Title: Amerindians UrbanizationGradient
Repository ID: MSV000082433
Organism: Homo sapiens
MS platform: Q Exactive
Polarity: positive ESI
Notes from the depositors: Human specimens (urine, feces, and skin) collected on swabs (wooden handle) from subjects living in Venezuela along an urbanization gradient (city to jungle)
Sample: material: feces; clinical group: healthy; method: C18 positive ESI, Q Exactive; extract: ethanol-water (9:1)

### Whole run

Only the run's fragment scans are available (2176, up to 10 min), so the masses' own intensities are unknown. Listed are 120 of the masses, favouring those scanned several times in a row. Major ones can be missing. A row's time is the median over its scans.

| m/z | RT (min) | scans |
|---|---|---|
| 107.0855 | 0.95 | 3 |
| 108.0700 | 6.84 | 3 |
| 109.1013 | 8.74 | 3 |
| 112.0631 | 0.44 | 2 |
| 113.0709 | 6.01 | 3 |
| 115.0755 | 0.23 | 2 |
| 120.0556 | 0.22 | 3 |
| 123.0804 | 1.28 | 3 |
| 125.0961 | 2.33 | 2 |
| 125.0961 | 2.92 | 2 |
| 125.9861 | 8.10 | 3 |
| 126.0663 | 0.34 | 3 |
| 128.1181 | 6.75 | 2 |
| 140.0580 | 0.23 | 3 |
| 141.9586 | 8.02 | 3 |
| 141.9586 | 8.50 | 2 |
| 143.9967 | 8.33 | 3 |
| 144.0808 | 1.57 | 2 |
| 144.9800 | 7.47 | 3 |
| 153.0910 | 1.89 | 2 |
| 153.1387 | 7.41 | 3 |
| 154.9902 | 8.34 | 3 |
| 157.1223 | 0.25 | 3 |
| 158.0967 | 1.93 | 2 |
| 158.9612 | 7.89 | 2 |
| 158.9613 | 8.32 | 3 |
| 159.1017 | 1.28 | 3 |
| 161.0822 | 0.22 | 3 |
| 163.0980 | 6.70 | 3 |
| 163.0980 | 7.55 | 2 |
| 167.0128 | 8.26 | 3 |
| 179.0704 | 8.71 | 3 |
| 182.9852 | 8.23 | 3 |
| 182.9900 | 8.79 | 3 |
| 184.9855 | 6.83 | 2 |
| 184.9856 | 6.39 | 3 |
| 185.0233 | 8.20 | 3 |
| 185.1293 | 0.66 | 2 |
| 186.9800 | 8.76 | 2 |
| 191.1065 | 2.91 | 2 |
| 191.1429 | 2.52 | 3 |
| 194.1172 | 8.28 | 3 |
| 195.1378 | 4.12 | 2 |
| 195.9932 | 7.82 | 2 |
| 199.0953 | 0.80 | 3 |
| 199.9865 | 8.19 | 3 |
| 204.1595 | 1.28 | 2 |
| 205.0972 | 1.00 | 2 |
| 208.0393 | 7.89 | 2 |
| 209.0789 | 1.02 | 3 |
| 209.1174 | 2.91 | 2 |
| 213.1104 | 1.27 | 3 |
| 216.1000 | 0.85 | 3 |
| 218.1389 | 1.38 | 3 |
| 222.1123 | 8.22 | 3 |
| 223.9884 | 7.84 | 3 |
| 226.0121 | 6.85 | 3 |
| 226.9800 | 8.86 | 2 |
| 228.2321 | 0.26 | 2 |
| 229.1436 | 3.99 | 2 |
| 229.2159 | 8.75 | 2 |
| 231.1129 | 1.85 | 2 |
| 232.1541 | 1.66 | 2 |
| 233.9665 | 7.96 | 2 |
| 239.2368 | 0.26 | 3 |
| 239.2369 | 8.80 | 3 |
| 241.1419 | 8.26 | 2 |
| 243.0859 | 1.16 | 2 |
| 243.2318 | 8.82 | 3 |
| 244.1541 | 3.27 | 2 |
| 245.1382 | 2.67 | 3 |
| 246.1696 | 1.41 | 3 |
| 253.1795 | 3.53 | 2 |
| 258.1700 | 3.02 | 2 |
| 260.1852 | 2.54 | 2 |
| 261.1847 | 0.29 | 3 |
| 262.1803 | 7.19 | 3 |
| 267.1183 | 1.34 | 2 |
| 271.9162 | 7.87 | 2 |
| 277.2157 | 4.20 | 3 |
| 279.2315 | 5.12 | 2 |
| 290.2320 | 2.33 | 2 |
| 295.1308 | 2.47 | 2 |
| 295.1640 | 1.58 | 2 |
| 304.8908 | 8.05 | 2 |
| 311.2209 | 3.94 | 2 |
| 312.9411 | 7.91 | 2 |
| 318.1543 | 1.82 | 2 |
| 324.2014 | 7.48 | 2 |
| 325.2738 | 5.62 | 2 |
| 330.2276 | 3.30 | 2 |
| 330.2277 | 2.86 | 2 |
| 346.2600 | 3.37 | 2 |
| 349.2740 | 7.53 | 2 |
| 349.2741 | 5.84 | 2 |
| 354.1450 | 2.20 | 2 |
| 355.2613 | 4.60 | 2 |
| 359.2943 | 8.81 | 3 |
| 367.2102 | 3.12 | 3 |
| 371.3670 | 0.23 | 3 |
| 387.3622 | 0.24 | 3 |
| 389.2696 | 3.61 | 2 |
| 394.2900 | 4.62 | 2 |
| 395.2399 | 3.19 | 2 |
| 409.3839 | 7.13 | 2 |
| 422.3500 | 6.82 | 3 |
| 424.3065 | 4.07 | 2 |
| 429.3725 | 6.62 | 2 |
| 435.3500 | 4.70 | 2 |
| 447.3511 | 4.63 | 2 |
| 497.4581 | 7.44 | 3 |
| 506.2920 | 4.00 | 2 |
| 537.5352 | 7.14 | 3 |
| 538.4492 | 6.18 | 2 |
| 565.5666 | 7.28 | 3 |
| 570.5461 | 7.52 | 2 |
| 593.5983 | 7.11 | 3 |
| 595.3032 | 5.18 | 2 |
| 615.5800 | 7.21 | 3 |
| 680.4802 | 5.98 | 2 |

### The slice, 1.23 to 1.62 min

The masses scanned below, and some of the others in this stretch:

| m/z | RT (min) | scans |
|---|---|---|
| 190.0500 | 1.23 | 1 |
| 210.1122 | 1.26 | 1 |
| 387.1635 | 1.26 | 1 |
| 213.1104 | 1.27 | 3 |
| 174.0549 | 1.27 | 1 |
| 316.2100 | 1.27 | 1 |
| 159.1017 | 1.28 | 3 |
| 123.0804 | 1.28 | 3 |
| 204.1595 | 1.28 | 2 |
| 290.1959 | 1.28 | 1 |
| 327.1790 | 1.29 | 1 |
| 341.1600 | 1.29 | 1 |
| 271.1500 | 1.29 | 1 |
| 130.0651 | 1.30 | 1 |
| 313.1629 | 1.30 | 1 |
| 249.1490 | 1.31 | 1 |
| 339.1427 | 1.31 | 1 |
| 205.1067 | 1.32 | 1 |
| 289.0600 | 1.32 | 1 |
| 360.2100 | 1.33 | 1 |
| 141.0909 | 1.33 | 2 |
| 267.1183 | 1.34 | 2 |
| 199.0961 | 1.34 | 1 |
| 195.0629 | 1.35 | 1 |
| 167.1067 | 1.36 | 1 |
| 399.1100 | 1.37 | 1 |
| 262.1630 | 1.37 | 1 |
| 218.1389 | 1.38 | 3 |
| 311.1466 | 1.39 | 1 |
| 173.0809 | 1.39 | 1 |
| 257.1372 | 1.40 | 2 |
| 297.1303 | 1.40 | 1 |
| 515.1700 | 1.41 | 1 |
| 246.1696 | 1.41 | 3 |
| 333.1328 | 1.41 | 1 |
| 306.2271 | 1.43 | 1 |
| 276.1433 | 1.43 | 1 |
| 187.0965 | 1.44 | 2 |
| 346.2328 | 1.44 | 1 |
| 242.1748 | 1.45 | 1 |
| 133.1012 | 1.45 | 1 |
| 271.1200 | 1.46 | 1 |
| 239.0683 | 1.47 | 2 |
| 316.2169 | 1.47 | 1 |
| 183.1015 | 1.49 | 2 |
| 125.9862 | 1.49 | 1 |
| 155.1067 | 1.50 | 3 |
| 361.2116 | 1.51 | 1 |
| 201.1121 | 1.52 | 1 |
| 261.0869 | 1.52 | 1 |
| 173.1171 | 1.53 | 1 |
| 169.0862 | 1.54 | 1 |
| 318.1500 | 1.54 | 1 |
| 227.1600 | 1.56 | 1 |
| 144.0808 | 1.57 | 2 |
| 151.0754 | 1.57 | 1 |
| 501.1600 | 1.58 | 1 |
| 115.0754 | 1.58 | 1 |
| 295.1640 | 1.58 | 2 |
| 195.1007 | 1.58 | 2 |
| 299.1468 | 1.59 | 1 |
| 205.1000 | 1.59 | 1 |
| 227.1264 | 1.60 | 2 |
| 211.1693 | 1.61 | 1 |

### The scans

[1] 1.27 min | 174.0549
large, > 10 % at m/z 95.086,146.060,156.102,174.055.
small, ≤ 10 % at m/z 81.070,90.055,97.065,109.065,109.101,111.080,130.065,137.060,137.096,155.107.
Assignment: Ion C10H8NO2+, likely [M+H]+ of C10H7NO2; structure open. Estimated probability 0.99.
Ranked candidates for C10H7NO2 [M+H]+: Quinoline-3-carboxylic acid, O=C(O)c1cnc2ccccc2c1 0.10; 1-oxo-4H-isoquinoline-8-carbaldehyde, O=Cc1cccc2c1C(=O)N=CC2 0.05; 2-quinolinecarboxylic acid, O=C(O)c1ccc2ccccc2n1 0.03; not listed 0.82

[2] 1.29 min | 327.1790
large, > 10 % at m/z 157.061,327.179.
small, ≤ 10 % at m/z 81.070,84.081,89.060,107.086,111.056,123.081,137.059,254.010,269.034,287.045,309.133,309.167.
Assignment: Tentatively 8-Cyclopentyl-1,3-dipropylxanthine, CCCn1c(=O)c2nc(C3CCCC3)[nH]c2n(CCC)c1=O (C16H24N4O2, [M+Na]+). Estimated probability 0.56.
Ranked candidates for C16H24N4O2 [M+Na]+: 8-Cyclopentyl-1,3-dipropylxanthine, CCCn1c(=O)c2nc(C3CCCC3)[nH]c2n(CCC)c1=O 0.56; not listed 0.44

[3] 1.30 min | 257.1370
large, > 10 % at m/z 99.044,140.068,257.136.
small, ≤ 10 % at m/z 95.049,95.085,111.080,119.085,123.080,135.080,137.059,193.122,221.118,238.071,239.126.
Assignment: Precursor loses H2O to 239.126, CH2O2 + H2O to 193.122, C6H10O4 to 111.080, C6H10O5 to 95.085. Low-mass fragments fit 119.085 C9H11+, 95.085 C7H11+.

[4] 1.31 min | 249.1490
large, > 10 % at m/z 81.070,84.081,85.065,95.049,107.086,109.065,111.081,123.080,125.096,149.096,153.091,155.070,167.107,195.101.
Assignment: Low-mass fragments fit 107.086 C8H11+, 84.081 C5H10N+, 81.070 C6H9+.

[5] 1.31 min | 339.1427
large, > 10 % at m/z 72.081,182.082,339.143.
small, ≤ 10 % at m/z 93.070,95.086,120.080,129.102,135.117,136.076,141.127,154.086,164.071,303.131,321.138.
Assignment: Low-mass fragments fit 120.080 C8H10N+, 95.086 C7H11+, 93.070 C7H9+, 72.081 C4H10N+.

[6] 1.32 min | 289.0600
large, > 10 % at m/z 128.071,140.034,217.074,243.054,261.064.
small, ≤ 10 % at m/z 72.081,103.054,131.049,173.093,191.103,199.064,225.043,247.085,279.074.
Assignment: Candidate ion formulas, none certain: C9H13N4O5S+, score 0.20. Precursor loses CO to 261.064, CH2O2 to 243.054. Low-mass fragments fit 140.034 C6H6NO3+, 72.081 C4H10N+.

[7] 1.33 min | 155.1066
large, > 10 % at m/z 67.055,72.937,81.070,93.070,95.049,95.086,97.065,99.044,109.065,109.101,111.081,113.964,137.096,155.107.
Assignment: Ion C9H15O2+, likely [M+H]+ of C9H14O2; structure open. Estimated probability 0.82.
Ranked candidates for C9H14O2 [M+H]+: 2-propan-2-ylcyclohexane-1,4-dione, CC(C)C1CC(=O)CCC1=O 0.06; 2-methylcyclooctane-1,5-dione, CC1CCC(=O)CCCC1=O 0.04; 2-[(4S)-3,4-dihydro-2H-pyran-4-yl]but-3-en-1-ol, C=CC(CO)C1C=COCC1 0.04; 5-pentyl-3H-furan-2-one, CCCCCC1=CCC(=O)O1 0.03; 2-propylcyclohexane-1,4-dione, CCCC1CC(=O)CCC1=O 0.03; not listed 0.80

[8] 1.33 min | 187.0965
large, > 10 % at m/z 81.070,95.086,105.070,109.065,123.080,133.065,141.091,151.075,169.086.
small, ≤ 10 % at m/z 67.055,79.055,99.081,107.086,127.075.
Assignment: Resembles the [M+H]+ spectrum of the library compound (CC=CC(CC(=O)O)CC(=O)O, m/z 173.0808); the precursor differs by +CH2. Likely C9H14O4, observed as [M+H]+. Treat the relationship as a lead only.

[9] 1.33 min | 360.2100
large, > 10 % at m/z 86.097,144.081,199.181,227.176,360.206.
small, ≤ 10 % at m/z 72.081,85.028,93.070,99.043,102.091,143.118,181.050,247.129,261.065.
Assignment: Ion C16H30N3O6+, likely [M+H]+ of C16H29N3O6; structure open. Estimated probability 0.96.
Ranked candidates for C16H29N3O6 [M+H]+: Ile-Ile-Asp, CCC(C)C(N)C(=O)NC(C(=O)NC(CC(=O)O)C(=O)O)C(C)CC 0.11; Ile-Leu-Asp, CCC(C)C(N)C(=O)NC(CC(C)C)C(=O)NC(CC(=O)O)C(=O)O 0.09; Leu-Ile-Asp, CCC(C)C(NC(=O)C(N)CC(C)C)C(=O)NC(CC(=O)O)C(=O)O 0.08; Leu-Leu-Asp, CC(C)CC(N)C(=O)NC(CC(C)C)C(=O)NC(CC(=O)O)C(=O)O 0.06; not listed 0.66

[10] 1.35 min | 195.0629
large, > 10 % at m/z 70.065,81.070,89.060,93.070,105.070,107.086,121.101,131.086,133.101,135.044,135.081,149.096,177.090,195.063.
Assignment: Low-mass fragments fit 93.070 C7H9+, 89.060 C4H9O2+, 81.070 C6H9+.

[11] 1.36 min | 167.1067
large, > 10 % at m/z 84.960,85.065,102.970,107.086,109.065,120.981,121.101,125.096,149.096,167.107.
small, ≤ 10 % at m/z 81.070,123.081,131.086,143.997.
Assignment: Ion C10H15O2+, likely [M+H]+ of C10H14O2; structure open. Some main peaks are unassigned, so the spectrum may be mixed.

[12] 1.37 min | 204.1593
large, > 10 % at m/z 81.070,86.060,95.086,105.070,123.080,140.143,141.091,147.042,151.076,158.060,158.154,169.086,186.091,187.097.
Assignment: Ion formula probably C10H22NO3+. Estimated probability 0.86.

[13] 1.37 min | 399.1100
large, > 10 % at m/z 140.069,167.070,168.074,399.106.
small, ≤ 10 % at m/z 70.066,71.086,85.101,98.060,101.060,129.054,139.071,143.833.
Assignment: Low-mass fragments fit 71.086 C5H11+, 70.066 C4H8N+.

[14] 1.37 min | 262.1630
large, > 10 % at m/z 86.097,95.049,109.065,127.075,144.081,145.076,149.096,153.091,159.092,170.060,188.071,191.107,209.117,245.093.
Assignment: Ion formula probably C12H24NO5+. This scan alone may not settle the call. Estimated probability 0.82.

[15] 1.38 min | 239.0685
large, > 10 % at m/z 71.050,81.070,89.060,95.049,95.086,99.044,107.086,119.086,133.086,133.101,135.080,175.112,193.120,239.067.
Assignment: Ion C10H16KO4+, likely [M+K]+ of C10H16O4; structure open. Estimated probability 0.75.

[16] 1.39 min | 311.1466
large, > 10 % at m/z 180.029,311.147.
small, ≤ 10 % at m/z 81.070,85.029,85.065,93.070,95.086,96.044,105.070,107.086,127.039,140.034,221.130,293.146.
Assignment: Low-mass fragments fit 107.086 C8H11+, 95.086 C7H11+, 93.070 C7H9+, 85.029 C4H5O2+, 81.070 C6H9+.

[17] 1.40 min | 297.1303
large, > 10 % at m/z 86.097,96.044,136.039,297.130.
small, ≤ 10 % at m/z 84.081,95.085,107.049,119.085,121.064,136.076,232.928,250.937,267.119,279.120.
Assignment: Precursor loses CH2O to 267.119. Low-mass fragments fit 119.085 C9H11+, 95.085 C7H11+, 86.097 C5H12N+, 84.081 C5H10N+.

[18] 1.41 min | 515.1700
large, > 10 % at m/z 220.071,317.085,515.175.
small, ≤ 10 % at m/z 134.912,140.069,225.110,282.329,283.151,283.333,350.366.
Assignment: Ion formula probably C21H32NaO13+. Another ion of the same compound would help confirm this. Estimated probability 0.63.

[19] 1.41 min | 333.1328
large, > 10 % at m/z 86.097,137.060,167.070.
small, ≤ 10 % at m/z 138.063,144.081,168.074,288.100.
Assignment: Possibly a dimer of the ion at 167.070. Low-mass fragments fit 144.081 C10H10N+, 86.097 C5H12N+.

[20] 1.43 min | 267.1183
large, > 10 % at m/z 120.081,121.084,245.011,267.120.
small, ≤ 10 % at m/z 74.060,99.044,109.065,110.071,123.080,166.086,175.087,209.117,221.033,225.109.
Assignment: Precursor loses C2H2O to 225.109. Low-mass fragments fit 120.081 C8H10N+, 74.060 C3H8NO+.

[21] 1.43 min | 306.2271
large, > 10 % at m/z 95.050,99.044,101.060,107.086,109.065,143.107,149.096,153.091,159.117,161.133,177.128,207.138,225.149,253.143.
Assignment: Ion C15H32NO5+, likely [M+NH4]+ of C15H28O5; structure open. This scan alone may not settle the call. Estimated probability 0.81.

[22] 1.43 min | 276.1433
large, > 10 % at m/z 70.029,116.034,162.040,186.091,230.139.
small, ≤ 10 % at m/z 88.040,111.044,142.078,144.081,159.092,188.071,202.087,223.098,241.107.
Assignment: Ion formula probably C12H22NO6+. Estimated probability 0.68.

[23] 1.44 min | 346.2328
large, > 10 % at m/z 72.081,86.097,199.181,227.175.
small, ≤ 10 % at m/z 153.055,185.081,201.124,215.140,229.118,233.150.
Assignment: Tentatively Leu-Leu-Thr, CC(C)CC(N)C(=O)NC(CC(C)C)C(=O)NC(C(=O)O)C(C)O or a related isomer (C16H31N3O5, [M+H]+). Estimated probability 0.50. Likely class: Polypeptides.

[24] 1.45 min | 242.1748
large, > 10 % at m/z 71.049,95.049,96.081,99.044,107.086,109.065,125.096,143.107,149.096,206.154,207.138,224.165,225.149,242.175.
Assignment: Ion formula C13H24NO3+; adduct and structure open. Estimated probability 0.93.

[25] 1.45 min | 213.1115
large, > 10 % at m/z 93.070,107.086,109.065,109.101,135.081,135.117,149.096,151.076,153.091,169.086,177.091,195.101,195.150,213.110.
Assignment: Ion formula C11H17O4+; adduct and structure open. This scan alone may not settle the call. Estimated probability 0.97.

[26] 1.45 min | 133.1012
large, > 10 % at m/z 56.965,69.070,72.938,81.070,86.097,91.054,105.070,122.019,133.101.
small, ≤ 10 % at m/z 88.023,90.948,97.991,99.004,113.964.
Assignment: Precursor loses C2H4 to 105.070, C3H6 to 91.054. Low-mass fragments fit 105.070 C8H9+, 91.054 C7H7+, 81.070 C6H9+.

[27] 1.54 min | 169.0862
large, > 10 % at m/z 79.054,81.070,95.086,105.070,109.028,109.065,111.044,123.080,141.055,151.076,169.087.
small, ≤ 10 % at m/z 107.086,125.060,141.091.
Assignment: Ion formula C9H13O3+; adduct and structure open. Estimated probability 1.00.

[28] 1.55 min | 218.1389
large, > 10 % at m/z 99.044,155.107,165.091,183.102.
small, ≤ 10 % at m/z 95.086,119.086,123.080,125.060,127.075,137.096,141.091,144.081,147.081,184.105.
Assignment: Ion C10H20NO4+, likely [M+NH4]+ of C10H16O4; structure open. Estimated probability 0.99.
Ranked candidates for C10H16O4 [M+NH4]+: 6,9-dioxo-decanoic acid, CC(=O)CCC(=O)CCCCC(=O)O 0.18; not listed 0.82

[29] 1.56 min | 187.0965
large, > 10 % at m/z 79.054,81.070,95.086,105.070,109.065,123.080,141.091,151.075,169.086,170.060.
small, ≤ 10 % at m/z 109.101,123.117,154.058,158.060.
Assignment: Ion formula C9H15O4+; adduct and structure open. Estimated probability 1.00.

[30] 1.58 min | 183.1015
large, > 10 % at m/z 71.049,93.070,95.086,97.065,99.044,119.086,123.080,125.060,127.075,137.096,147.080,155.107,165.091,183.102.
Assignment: Ion formula C10H15O3+; adduct and structure open. Estimated probability 1.00.

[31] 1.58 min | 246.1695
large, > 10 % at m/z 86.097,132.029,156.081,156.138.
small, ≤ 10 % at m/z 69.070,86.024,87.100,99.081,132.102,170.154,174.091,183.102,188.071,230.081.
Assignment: Ion formula C12H24NO4+; adduct and structure open. Estimated probability 0.95. Likely class: Carboxylic acids and derivatives.

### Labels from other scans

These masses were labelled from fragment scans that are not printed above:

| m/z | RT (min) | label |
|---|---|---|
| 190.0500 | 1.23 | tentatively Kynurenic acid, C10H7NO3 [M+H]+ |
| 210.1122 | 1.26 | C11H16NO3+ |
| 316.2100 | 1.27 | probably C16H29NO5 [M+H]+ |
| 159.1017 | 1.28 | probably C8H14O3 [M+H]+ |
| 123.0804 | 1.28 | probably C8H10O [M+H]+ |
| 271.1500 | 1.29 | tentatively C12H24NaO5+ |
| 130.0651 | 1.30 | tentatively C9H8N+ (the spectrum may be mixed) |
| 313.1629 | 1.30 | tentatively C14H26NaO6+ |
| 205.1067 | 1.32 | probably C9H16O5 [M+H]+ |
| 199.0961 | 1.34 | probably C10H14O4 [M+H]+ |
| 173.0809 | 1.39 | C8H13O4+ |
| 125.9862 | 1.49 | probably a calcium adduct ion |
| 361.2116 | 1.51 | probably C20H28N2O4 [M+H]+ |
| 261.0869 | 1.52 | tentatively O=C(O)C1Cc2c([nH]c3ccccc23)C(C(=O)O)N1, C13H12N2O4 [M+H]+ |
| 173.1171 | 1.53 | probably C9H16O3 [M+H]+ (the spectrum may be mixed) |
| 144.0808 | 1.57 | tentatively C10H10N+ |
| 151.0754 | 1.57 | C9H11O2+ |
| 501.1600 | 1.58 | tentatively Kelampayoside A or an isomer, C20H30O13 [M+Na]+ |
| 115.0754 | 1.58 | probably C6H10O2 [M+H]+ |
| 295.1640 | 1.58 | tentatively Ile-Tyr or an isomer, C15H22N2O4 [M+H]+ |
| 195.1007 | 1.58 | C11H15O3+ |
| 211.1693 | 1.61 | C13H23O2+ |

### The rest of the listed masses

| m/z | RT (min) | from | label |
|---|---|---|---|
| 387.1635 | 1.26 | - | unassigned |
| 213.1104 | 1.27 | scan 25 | probably C11H17O4+ |
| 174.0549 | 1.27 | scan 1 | probably C10H7NO2 [M+H]+ |
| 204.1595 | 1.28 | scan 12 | tentatively C10H22NO3+ |
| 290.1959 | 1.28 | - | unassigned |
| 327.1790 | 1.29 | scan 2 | tentatively 8-Cyclopentyl-1,3-dipropylxanthine, C16H24N4O2 [M+Na]+ |
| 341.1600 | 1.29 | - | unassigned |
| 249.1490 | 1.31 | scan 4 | unassigned |
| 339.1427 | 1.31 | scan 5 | unassigned |
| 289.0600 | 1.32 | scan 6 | unassigned |
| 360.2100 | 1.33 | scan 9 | probably C16H29N3O6 [M+H]+ |
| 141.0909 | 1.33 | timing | probably [M+H-H2O]+ of the molecule that gives 159.1017 (C8H14O3) |
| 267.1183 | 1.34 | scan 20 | unassigned |
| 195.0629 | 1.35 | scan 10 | unassigned |
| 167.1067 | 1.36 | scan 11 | probably C10H14O2 [M+H]+ (the spectrum may be mixed) |
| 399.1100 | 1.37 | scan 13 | unassigned |
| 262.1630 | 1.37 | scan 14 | tentatively C12H24NO5+ |
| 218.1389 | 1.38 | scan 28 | probably C10H16O4 [M+NH4]+ |
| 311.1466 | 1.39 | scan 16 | unassigned |
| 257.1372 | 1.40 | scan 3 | unassigned |
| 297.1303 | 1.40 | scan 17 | unassigned |
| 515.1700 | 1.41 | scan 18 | tentatively C21H32NaO13+ |
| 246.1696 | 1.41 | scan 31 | C12H24NO4+ |
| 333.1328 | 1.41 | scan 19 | unassigned |
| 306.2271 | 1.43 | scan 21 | probably C15H28O5 [M+NH4]+ |
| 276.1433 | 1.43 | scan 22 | tentatively C12H22NO6+ |
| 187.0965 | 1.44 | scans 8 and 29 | probably C9H14O4 [M+H]+ |
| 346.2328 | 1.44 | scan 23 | tentatively Leu-Leu-Thr or an isomer, C16H31N3O5 [M+H]+ |
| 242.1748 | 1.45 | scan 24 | C13H24NO3+ |
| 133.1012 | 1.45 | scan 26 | unassigned |
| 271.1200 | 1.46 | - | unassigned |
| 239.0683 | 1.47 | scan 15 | probably C10H16O4 [M+K]+ |
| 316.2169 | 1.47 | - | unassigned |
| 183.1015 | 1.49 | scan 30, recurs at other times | C10H15O3+ (perhaps background, or a peak's tail) |
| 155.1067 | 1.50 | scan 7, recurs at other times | probably C9H14O2 [M+H]+ (perhaps background, or a peak's tail) |
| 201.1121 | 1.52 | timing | probably [M+H]+ of the molecule that gives 239.0683 (C10H16O4) |
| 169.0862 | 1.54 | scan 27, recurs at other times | C9H13O3+ (perhaps background, or a peak's tail) |
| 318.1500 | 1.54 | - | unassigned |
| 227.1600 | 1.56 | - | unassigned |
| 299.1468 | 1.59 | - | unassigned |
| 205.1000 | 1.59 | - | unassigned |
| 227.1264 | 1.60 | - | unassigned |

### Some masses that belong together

- At 1.28 min, 2 masses probably come from one molecule, C8H14O3: 159.1017 [M+H]+ and 141.0909 [M+H-H2O]+.
- At 1.47 min, 2 masses probably come from one molecule, C10H16O4: 239.0683 [M+K]+ and 201.1121 [M+H]+.